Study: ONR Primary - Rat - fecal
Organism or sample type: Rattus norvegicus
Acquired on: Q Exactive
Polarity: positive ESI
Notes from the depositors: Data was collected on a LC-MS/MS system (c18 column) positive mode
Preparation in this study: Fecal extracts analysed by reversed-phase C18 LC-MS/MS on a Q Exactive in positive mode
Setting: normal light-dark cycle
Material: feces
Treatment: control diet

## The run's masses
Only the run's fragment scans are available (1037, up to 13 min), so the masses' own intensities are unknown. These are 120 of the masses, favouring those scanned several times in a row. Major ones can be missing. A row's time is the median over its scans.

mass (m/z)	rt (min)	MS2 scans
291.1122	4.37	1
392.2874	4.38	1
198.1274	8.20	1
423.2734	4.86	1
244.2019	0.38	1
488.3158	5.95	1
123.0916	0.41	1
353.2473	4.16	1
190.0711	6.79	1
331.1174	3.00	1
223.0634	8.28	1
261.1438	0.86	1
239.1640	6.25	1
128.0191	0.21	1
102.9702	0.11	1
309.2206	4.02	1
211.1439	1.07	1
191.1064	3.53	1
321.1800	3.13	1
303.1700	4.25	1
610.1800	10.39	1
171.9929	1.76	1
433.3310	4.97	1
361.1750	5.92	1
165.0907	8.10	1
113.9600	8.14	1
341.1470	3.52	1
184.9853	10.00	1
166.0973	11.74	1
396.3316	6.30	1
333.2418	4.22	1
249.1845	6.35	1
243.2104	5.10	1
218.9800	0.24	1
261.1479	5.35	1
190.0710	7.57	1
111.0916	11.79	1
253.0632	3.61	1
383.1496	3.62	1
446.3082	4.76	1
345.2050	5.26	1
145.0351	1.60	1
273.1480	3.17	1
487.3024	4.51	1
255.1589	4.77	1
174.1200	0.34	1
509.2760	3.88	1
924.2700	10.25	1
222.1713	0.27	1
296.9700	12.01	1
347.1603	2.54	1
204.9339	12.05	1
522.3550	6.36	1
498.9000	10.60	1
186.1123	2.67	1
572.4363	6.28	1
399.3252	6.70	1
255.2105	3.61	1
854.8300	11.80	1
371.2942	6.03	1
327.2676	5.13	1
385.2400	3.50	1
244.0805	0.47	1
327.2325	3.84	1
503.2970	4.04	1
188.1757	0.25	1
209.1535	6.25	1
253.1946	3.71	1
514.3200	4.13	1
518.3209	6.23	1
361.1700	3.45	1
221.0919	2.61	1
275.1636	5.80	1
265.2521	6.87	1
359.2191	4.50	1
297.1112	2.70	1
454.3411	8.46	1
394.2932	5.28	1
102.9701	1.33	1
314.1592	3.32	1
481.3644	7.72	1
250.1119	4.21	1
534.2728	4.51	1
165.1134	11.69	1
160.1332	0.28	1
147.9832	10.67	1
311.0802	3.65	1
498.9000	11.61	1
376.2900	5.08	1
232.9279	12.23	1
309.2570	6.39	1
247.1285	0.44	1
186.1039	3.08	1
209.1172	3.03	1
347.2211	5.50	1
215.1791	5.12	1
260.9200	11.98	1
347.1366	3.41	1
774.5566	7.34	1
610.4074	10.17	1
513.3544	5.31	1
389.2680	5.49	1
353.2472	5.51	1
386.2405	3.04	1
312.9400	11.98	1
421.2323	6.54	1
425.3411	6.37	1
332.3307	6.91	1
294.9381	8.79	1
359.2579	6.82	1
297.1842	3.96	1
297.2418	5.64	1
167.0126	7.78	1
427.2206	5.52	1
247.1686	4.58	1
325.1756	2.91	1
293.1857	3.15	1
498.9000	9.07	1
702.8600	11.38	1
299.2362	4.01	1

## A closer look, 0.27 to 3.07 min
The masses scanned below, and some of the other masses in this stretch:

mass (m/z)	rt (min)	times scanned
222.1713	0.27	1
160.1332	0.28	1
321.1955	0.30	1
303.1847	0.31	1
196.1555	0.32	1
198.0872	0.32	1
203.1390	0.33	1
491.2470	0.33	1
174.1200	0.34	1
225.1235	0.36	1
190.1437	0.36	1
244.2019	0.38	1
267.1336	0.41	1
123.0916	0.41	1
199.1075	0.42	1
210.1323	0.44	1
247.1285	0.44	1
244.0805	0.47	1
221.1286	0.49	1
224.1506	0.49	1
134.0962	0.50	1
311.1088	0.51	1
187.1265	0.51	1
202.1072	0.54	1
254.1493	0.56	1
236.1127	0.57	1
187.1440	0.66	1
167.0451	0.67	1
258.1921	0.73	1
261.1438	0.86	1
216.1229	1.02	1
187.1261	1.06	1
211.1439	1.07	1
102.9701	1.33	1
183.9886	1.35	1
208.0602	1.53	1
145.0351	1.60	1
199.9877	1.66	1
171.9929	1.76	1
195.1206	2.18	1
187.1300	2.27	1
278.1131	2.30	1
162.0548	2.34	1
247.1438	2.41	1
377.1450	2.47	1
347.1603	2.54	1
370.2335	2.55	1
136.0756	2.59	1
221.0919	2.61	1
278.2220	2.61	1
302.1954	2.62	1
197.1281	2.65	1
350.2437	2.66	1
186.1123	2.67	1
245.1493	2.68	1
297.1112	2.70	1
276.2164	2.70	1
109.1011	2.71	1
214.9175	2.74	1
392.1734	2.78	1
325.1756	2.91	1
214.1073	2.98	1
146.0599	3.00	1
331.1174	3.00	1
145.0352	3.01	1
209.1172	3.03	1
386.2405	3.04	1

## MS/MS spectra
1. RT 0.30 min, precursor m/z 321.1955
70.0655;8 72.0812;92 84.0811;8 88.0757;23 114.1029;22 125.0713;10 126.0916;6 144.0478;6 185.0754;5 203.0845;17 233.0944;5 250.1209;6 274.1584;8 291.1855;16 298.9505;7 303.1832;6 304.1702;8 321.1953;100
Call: Ion formula probably C13H29N4O3S+. Confidence 0.78.
Fragment ions:
  70.0655 = C4H8N+
  72.0812 = C4H10N+
  84.0811 = C5H10N+
  88.0757 = C4H10NO+
  114.1029 = C5H12N3+
  125.0713 = C6H9N2O+
  126.0916 = C7H12NO+ loss of C6H17N3O2S
  144.0478 = C6H10NOS+ loss of C7H19N3O2
  203.0845 = C8H15N2O2S+ loss of C5H14N2O
  274.1584 = C12H24N3O2S+ loss of CH5NO
  291.1855 = C12H27N4O2S+ loss of CH2O
  304.1702 = C13H26N3O3S+ loss of NH3
  321.1953 = precursor

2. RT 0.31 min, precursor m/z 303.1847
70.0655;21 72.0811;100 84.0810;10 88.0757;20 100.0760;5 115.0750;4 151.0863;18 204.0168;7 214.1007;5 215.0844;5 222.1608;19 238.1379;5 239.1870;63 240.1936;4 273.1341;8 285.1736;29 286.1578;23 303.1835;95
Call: Ion formula probably C13H27N4O2S+. This ion alone may not settle the call. Confidence 0.76.
Fragment ions:
  70.0655 = C4H8N+
  72.0811 = C4H10N+
  84.0810 = C5H10N+
  88.0757 = C4H10NO+
  100.0760 = C5H10NO+
  115.0750 = C6H11O2+ loss of C7H16N4S
  151.0863 = C8H11N2O+
  214.1007 = C9H16N3OS+ loss of C4H11NO
  215.0844 = C9H15N2O2S+ loss of C4H12N2
  222.1608 = C12H20N3O+
  238.1379 = C12H20N3S+
  239.1870 = C12H23N4O+ loss of CH4OS
  285.1736 = C13H25N4OS+ loss of H2O
  286.1578 = C13H24N3O2S+ loss of NH3
  303.1835 = precursor

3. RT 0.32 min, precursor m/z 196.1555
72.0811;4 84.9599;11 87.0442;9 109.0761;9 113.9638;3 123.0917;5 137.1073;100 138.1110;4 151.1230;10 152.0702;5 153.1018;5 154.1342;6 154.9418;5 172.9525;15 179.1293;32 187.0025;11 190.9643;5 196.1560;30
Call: Ion C9H18N5+, likely [M+H]+ of C9H17N5; structure open. Confidence 0.84.
Fragment ions:
  72.0811 = C4H10N+ loss of C5H8N4
  109.0761 = C6H9N2+ loss of C3H9N3
  123.0917 = C7H11N2+ loss of C2H7N3
  137.1073 = C8H13N2+ loss of CH5N3
  154.1342 = C8H16N3+ loss of CH2N2
  179.1293 = C9H15N4+ loss of NH3
  196.1560 = precursor

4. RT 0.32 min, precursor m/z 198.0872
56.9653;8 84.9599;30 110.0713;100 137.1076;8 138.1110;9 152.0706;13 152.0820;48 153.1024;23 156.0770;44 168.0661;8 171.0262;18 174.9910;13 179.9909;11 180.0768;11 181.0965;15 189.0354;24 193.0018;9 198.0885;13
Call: [M+H]+ of C8H11N3O3; best candidate, uncertain: N-Acetylhistidine, CC(=O)NC(Cc1cnc[nH]1)C(=O)O. Confidence 0.53.
Possible structures for C8H11N3O3 [M+H]+ (probability):
  53% N-Acetylhistidine, CC(=O)NC(Cc1cnc[nH]1)C(=O)O
  47% none of these
Fragment ions:
  110.0713 = C5H8N3+ loss of C3H4O3
  152.0820 = C7H10N3O+ loss of CH2O2
  156.0770 = C6H10N3O2+ loss of C2H2O
  180.0768 = C8H10N3O2+ loss of H2O
  198.0885 = precursor

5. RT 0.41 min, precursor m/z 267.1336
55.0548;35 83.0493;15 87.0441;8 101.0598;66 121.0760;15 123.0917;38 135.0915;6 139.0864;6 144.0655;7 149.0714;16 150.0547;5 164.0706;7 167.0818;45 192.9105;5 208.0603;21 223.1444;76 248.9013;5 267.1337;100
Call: Ion formula probably C13H19N2O4+. This ion alone may not settle the call. Confidence 0.90.
Fragment ions:
  55.0548 = C4H7+
  83.0493 = C5H7O+ loss of C8H12N2O3
  87.0441 = C4H7O2+ loss of C9H12N2O2
  101.0598 = C5H9O2+ loss of C8H10N2O2
  121.0760 = C7H9N2+ loss of C6H10O4
  123.0917 = C7H11N2+ loss of C6H8O4
  135.0915 = C8H11N2+ loss of C5H8O4
  139.0864 = C7H11N2O+ loss of C6H8O3
  144.0655 = C6H10NO3+ loss of C7H9NO
  149.0714 = C8H9N2O+ loss of C5H10O3
  150.0547 = C8H8NO2+ loss of C5H11NO2
  164.0706 = C9H10NO2+ loss of C4H9NO2
  167.0818 = C8H11N2O2+ loss of C5H8O2
  208.0603 = C10H10NO4+ loss of C3H9N
  223.1444 = C12H19N2O2+ loss of CO2
  267.1337 = precursor

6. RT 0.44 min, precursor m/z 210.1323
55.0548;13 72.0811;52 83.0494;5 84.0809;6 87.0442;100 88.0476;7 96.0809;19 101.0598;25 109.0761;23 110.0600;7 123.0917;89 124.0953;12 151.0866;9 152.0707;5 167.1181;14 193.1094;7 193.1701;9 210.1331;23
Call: Low-mass fragments fit 96.0809 C6H10N+, 84.0809 C5H10N+, 72.0811 C4H10N+, 55.0548 C4H7+. No confident formula. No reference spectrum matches.

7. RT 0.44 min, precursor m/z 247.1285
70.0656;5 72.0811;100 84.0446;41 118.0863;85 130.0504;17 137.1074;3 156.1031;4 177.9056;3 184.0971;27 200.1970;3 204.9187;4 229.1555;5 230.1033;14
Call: Likely gamma-glutamylvaline, CC(C)C(NC(=O)CCC(N)C(=O)O)C(=O)O (C10H18N2O5, [M+H]+). Confidence 0.70.
Possible structures for C10H18N2O5 [M+H]+ (probability):
  70% gamma-glutamylvaline, CC(C)C(NC(=O)CCC(N)C(=O)O)C(=O)O
  4% 2-amino-5-[[(1S)-1-carboxybutyl]amino]-5-oxopentanoic acid, CCCC(NC(=O)CCC(N)C(=O)O)C(=O)O
  26% none of these
Fragment ions:
  70.0656 = C4H8N+ loss of C6H11NO5
  72.0811 = C4H10N+ valine immonium
  84.0446 = C4H6NO+ loss of C6H13NO4
  118.0863 = C5H12NO2+ (piece *NC(C(=O)O)C(C)C)
  130.0504 = C5H8NO3+ (piece *C(=O)CCC(N)C(=O)O)
  184.0971 = C9H14NO3+ loss of CH5NO2
  230.1033 = C10H16NO5+ loss of NH3

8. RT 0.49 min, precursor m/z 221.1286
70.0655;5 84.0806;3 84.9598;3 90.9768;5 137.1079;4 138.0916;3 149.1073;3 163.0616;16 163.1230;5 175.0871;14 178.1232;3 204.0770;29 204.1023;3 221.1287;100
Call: Ion formula probably C12H17N2O2+. A better scan would help confirm this.

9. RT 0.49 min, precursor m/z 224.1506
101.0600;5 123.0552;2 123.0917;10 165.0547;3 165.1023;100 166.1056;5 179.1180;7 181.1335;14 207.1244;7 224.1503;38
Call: Ion C10H18N5O+, likely [M+H]+ of C10H17N5O; structure open. Confidence 0.72.
Fragment ions:
  123.0917 = C7H11N2+ loss of C3H7N3O
  165.1023 = C9H13N2O+ loss of CH5N3
  207.1244 = C10H15N4O+ loss of NH3
  224.1503 = precursor

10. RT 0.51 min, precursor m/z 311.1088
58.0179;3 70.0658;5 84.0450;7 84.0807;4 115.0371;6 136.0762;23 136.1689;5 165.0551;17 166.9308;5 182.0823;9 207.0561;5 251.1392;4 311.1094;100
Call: Low-mass fragments fit 84.0807 C5H10N+, 84.0450 C4H6NO+, 70.0658 C4H8N+. No confident formula. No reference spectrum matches.

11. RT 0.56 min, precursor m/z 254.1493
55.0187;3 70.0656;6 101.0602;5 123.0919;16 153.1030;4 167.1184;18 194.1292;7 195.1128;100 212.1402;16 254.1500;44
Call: Ion C12H20N3O3+, likely [M+H]+ of C12H19N3O3; structure open. Confidence 0.78.
Possible structures for C12H19N3O3 [M+H]+ (probability):
  19% CC(=O)NCCCC1NC(=O)C2CCCN2C1=O (in silico)
  81% none of these
Fragment ions:
  70.0656 = C4H8N+ loss of C8H12N2O3
  101.0602 = C5H9O2+ loss of C7H11N3O
  123.0919 = C7H11N2+ loss of C5H9NO3
  153.1030 = C8H13N2O+ loss of C4H7NO2
  167.1184 = C9H15N2O+ loss of C3H5NO2
  194.1292 = C10H16N3O+ loss of C2H4O2
  195.1128 = C10H15N2O2+ loss of C2H5NO
  212.1402 = C10H18N3O2+ loss of C2H2O
  254.1500 = precursor

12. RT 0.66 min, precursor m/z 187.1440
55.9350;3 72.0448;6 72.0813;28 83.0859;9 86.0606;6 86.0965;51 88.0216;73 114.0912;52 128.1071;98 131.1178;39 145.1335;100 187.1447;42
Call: Ion C9H19N2O2+, likely [M+H]+ of C9H18N2O2; structure open. Confidence 0.96. Class: Carboxylic acids and derivatives.
Possible structures for C9H18N2O2 [M+H]+ (probability):
  20% N-(4-acetamidobutyl)propanamide, CCC(=O)NCCCCNC(C)=O (in silico)
  80% none of these
Fragment ions:
  72.0448 = C3H6NO+ loss of C6H13NO
  72.0813 = C4H10N+ loss of C5H9NO2
  83.0859 = C6H11+ loss of C3H8N2O2
  86.0606 = C4H8NO+ loss of C5H11NO
  86.0965 = C5H12N+ loss of C4H7NO2
  114.0912 = C6H12NO+ loss of C3H7NO
  128.1071 = C7H14NO+ loss of C2H5NO
  131.1178 = C6H15N2O+ loss of C3H4O
  145.1335 = C7H17N2O+ loss of C2H2O
  187.1447 = precursor

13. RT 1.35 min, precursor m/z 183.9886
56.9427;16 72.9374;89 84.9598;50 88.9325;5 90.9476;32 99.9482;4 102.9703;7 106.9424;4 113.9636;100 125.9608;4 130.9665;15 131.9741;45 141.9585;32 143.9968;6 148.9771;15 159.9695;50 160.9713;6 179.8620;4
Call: Likely inorganic or metal-containing ion. Confidence 0.80.

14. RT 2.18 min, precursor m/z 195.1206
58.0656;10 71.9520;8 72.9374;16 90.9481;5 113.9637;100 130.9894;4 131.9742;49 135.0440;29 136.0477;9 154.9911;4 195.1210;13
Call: Ion formula probably C11H16NO2+. The selected precursor is its M+1 isotope peak.

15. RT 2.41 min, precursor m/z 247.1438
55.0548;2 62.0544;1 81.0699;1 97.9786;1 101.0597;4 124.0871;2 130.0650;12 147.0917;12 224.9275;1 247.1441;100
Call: Composition C14H19N2O2+; not identified further. Confidence 0.99.
Fragment ions:
  55.0548 = C4H7+ loss of C10H12N2O2
  81.0699 = C6H9+ loss of C8H10N2O2
  101.0597 = C5H9O2+ loss of C9H10N2
  130.0650 = C9H8N+ loss of C5H11NO2
  147.0917 = C9H11N2+ loss of C5H8O2
  247.1441 = precursor

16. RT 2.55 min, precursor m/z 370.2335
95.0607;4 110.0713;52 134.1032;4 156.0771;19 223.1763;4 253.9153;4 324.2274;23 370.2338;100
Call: Ion formula probably C18H32N3O5+. Confidence 0.84.
Fragment ions:
  95.0607 = C5H7N2+
  110.0713 = C5H8N3+
  156.0771 = C6H10N3O2+
  324.2274 = C17H30N3O3+ loss of CH2O2
  370.2338 = precursor

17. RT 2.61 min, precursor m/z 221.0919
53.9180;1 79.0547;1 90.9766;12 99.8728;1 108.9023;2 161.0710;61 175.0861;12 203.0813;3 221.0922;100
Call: Ion C11H13N2O3+, likely [M+H]+ of C11H12N2O3; structure open. Confidence 0.97.
Fragment ions:
  161.0710 = C9H9N2O+ loss of C2H4O2
  175.0861 = C10H11N2O+ loss of CH2O2
  203.0813 = C11H11N2O2+ loss of H2O
  221.0922 = precursor

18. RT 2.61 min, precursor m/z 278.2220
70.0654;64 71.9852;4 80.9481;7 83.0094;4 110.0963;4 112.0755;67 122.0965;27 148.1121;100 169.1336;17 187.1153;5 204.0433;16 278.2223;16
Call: Ranked ion formulas (unconfirmed): C16H28N3O+, score 0.75. Top candidate: [M+H]+ of C16H27N3O. Under C16H28N3O+: fragments: 169.1336 C9H17N2O+, 148.1121 C10H14N+, 122.0965 C8H12N+, 112.0755 C6H10NO+, 110.0963 C7H12N+, 70.0654 C4H8N+. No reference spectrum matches.

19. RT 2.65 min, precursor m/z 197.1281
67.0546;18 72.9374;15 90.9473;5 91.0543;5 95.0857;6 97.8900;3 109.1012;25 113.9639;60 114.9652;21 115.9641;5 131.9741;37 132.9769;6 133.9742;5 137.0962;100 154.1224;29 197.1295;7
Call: Composition C10H17N2O2+; not identified further. Confidence 0.97.
Fragment ions:
  67.0546 = C5H7+ loss of C5H10N2O2
  91.0543 = C7H7+ loss of C3H10N2O2
  95.0857 = C7H11+ loss of C3H6N2O2
  109.1012 = C8H13+ loss of C2H4N2O2
  137.0962 = C9H13O+ loss of CH4N2O
  154.1224 = C9H16NO+ loss of HNCO
  197.1295 = precursor

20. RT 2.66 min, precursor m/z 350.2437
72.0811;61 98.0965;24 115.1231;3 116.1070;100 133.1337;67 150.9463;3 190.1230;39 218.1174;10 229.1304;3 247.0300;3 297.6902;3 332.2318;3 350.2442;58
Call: Ion C19H32N3O3+, likely [M+H]+ of C19H31N3O3; structure open. Confidence 0.96. Class: Carboxylic acids and derivatives.
Fragment ions:
  72.0811 = C4H10N+
  98.0965 = C6H12N+
  116.1070 = C6H14NO+
  133.1337 = C6H17N2O+
  190.1230 = C12H16NO+ loss of C7H16N2O2
  218.1174 = C13H16NO2+ loss of C6H16N2O
  350.2442 = precursor

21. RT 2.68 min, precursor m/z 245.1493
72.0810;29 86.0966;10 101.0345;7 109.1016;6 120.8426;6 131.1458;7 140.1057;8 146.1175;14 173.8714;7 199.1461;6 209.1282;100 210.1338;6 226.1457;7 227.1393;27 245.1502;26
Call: Composition C11H21N2O4+; not identified further. Confidence 0.99. Class: Carboxylic acids and derivatives.
Fragment ions:
  72.0810 = C4H10N+ loss of C7H11NO4
  86.0966 = C5H12N+ loss of C6H9NO4
  101.0345 = C3H5N2O2+ loss of C8H16O2
  109.1016 = C8H13+ loss of C3H8N2O4
  146.1175 = C7H16NO2+ loss of C4H5NO2
  209.1282 = C11H17N2O2+ loss of 2 H2O
  227.1393 = C11H19N2O3+ loss of H2O
  245.1502 = precursor

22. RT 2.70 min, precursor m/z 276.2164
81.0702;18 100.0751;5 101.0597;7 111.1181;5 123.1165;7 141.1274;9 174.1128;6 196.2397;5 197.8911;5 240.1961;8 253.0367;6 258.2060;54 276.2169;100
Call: Ion C14H30NO4+, likely [M+H]+ of C14H29NO4; structure open. Confidence 0.82.
Fragment ions:
  81.0702 = C6H9+
  100.0751 = C5H10NO+ loss of C9H20O3
  101.0597 = C5H9O2+ loss of C9H21NO2
  123.1165 = C9H15+
  141.1274 = C9H17O+ loss of C5H13NO3
  174.1128 = C8H16NO3+ loss of C6H14O
  240.1961 = C14H26NO2+ loss of 2 H2O
  258.2060 = C14H28NO3+ loss of H2O
  276.2169 = precursor

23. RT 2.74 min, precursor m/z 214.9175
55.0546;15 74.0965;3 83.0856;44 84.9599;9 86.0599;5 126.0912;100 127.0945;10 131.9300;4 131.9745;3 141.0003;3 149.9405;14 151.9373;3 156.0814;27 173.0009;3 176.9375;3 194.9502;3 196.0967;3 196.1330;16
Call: Likely inorganic or metal-containing ion. A better scan would help confirm this. Confidence 0.78.

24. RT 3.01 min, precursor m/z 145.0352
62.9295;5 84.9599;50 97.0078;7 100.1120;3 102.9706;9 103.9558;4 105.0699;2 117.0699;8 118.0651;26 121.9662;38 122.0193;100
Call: No confident formula. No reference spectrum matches.

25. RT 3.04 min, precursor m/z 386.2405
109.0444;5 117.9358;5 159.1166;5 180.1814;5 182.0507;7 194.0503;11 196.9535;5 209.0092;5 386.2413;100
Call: Composition C20H33N3NaO3+; not identified further. This ion alone may not settle the call.

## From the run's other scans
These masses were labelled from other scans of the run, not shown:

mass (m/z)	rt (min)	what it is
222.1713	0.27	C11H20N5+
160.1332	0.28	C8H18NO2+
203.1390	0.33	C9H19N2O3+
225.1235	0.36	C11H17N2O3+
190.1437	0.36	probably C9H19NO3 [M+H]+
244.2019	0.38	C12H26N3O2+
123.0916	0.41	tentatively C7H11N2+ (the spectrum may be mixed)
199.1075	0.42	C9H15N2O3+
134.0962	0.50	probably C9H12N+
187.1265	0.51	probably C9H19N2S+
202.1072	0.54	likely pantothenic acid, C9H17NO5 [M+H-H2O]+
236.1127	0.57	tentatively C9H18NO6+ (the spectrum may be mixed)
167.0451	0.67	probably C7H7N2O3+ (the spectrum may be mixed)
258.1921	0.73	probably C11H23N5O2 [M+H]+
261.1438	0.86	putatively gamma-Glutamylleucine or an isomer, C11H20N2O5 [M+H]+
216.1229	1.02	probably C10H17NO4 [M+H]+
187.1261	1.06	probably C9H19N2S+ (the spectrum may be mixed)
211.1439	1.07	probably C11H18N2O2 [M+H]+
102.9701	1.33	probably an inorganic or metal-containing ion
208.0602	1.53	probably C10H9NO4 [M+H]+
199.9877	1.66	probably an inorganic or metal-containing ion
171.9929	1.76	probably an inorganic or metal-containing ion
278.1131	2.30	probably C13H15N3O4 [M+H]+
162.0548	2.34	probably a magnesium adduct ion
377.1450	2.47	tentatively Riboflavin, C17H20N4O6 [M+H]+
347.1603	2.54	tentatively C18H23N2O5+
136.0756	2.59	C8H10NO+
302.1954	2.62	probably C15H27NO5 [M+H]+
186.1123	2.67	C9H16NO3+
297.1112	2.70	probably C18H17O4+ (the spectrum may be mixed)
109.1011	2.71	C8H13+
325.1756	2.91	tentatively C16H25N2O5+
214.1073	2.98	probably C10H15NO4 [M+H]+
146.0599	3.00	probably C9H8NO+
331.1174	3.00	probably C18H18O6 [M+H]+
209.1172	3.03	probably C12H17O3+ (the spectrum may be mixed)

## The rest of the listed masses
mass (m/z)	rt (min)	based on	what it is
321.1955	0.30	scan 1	tentatively C13H29N4O3S+
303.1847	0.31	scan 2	tentatively C13H27N4O2S+
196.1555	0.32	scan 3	probably C9H17N5 [M+H]+
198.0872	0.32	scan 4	tentatively N-Acetylhistidine, C8H11N3O3 [M+H]+
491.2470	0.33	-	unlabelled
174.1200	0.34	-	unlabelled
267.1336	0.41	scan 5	tentatively C13H19N2O4+
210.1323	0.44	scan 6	unlabelled
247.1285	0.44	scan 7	likely gamma-glutamylvaline, C10H18N2O5 [M+H]+
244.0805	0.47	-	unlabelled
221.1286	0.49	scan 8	tentatively C12H17N2O2+
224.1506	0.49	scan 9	probably C10H17N5O [M+H]+
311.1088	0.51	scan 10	unlabelled
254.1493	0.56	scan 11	probably C12H19N3O3 [M+H]+
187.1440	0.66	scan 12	probably C9H18N2O2 [M+H]+
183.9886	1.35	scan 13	probably an inorganic or metal-containing ion
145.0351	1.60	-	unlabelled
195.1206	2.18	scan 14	perhaps an isotope peak of C11H16NO2+
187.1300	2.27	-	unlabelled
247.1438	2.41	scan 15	C14H19N2O2+
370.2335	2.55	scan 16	tentatively C18H32N3O5+
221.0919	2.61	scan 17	probably C11H12N2O3 [M+H]+
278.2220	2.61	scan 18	unlabelled
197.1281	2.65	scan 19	C10H17N2O2+
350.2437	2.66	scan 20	probably C19H31N3O3 [M+H]+
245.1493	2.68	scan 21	C11H21N2O4+
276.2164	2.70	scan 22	probably C14H29NO4 [M+H]+
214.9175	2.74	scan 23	probably an inorganic or metal-containing ion
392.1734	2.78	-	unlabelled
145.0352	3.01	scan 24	unlabelled
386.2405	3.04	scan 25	probably C20H33N3NaO3+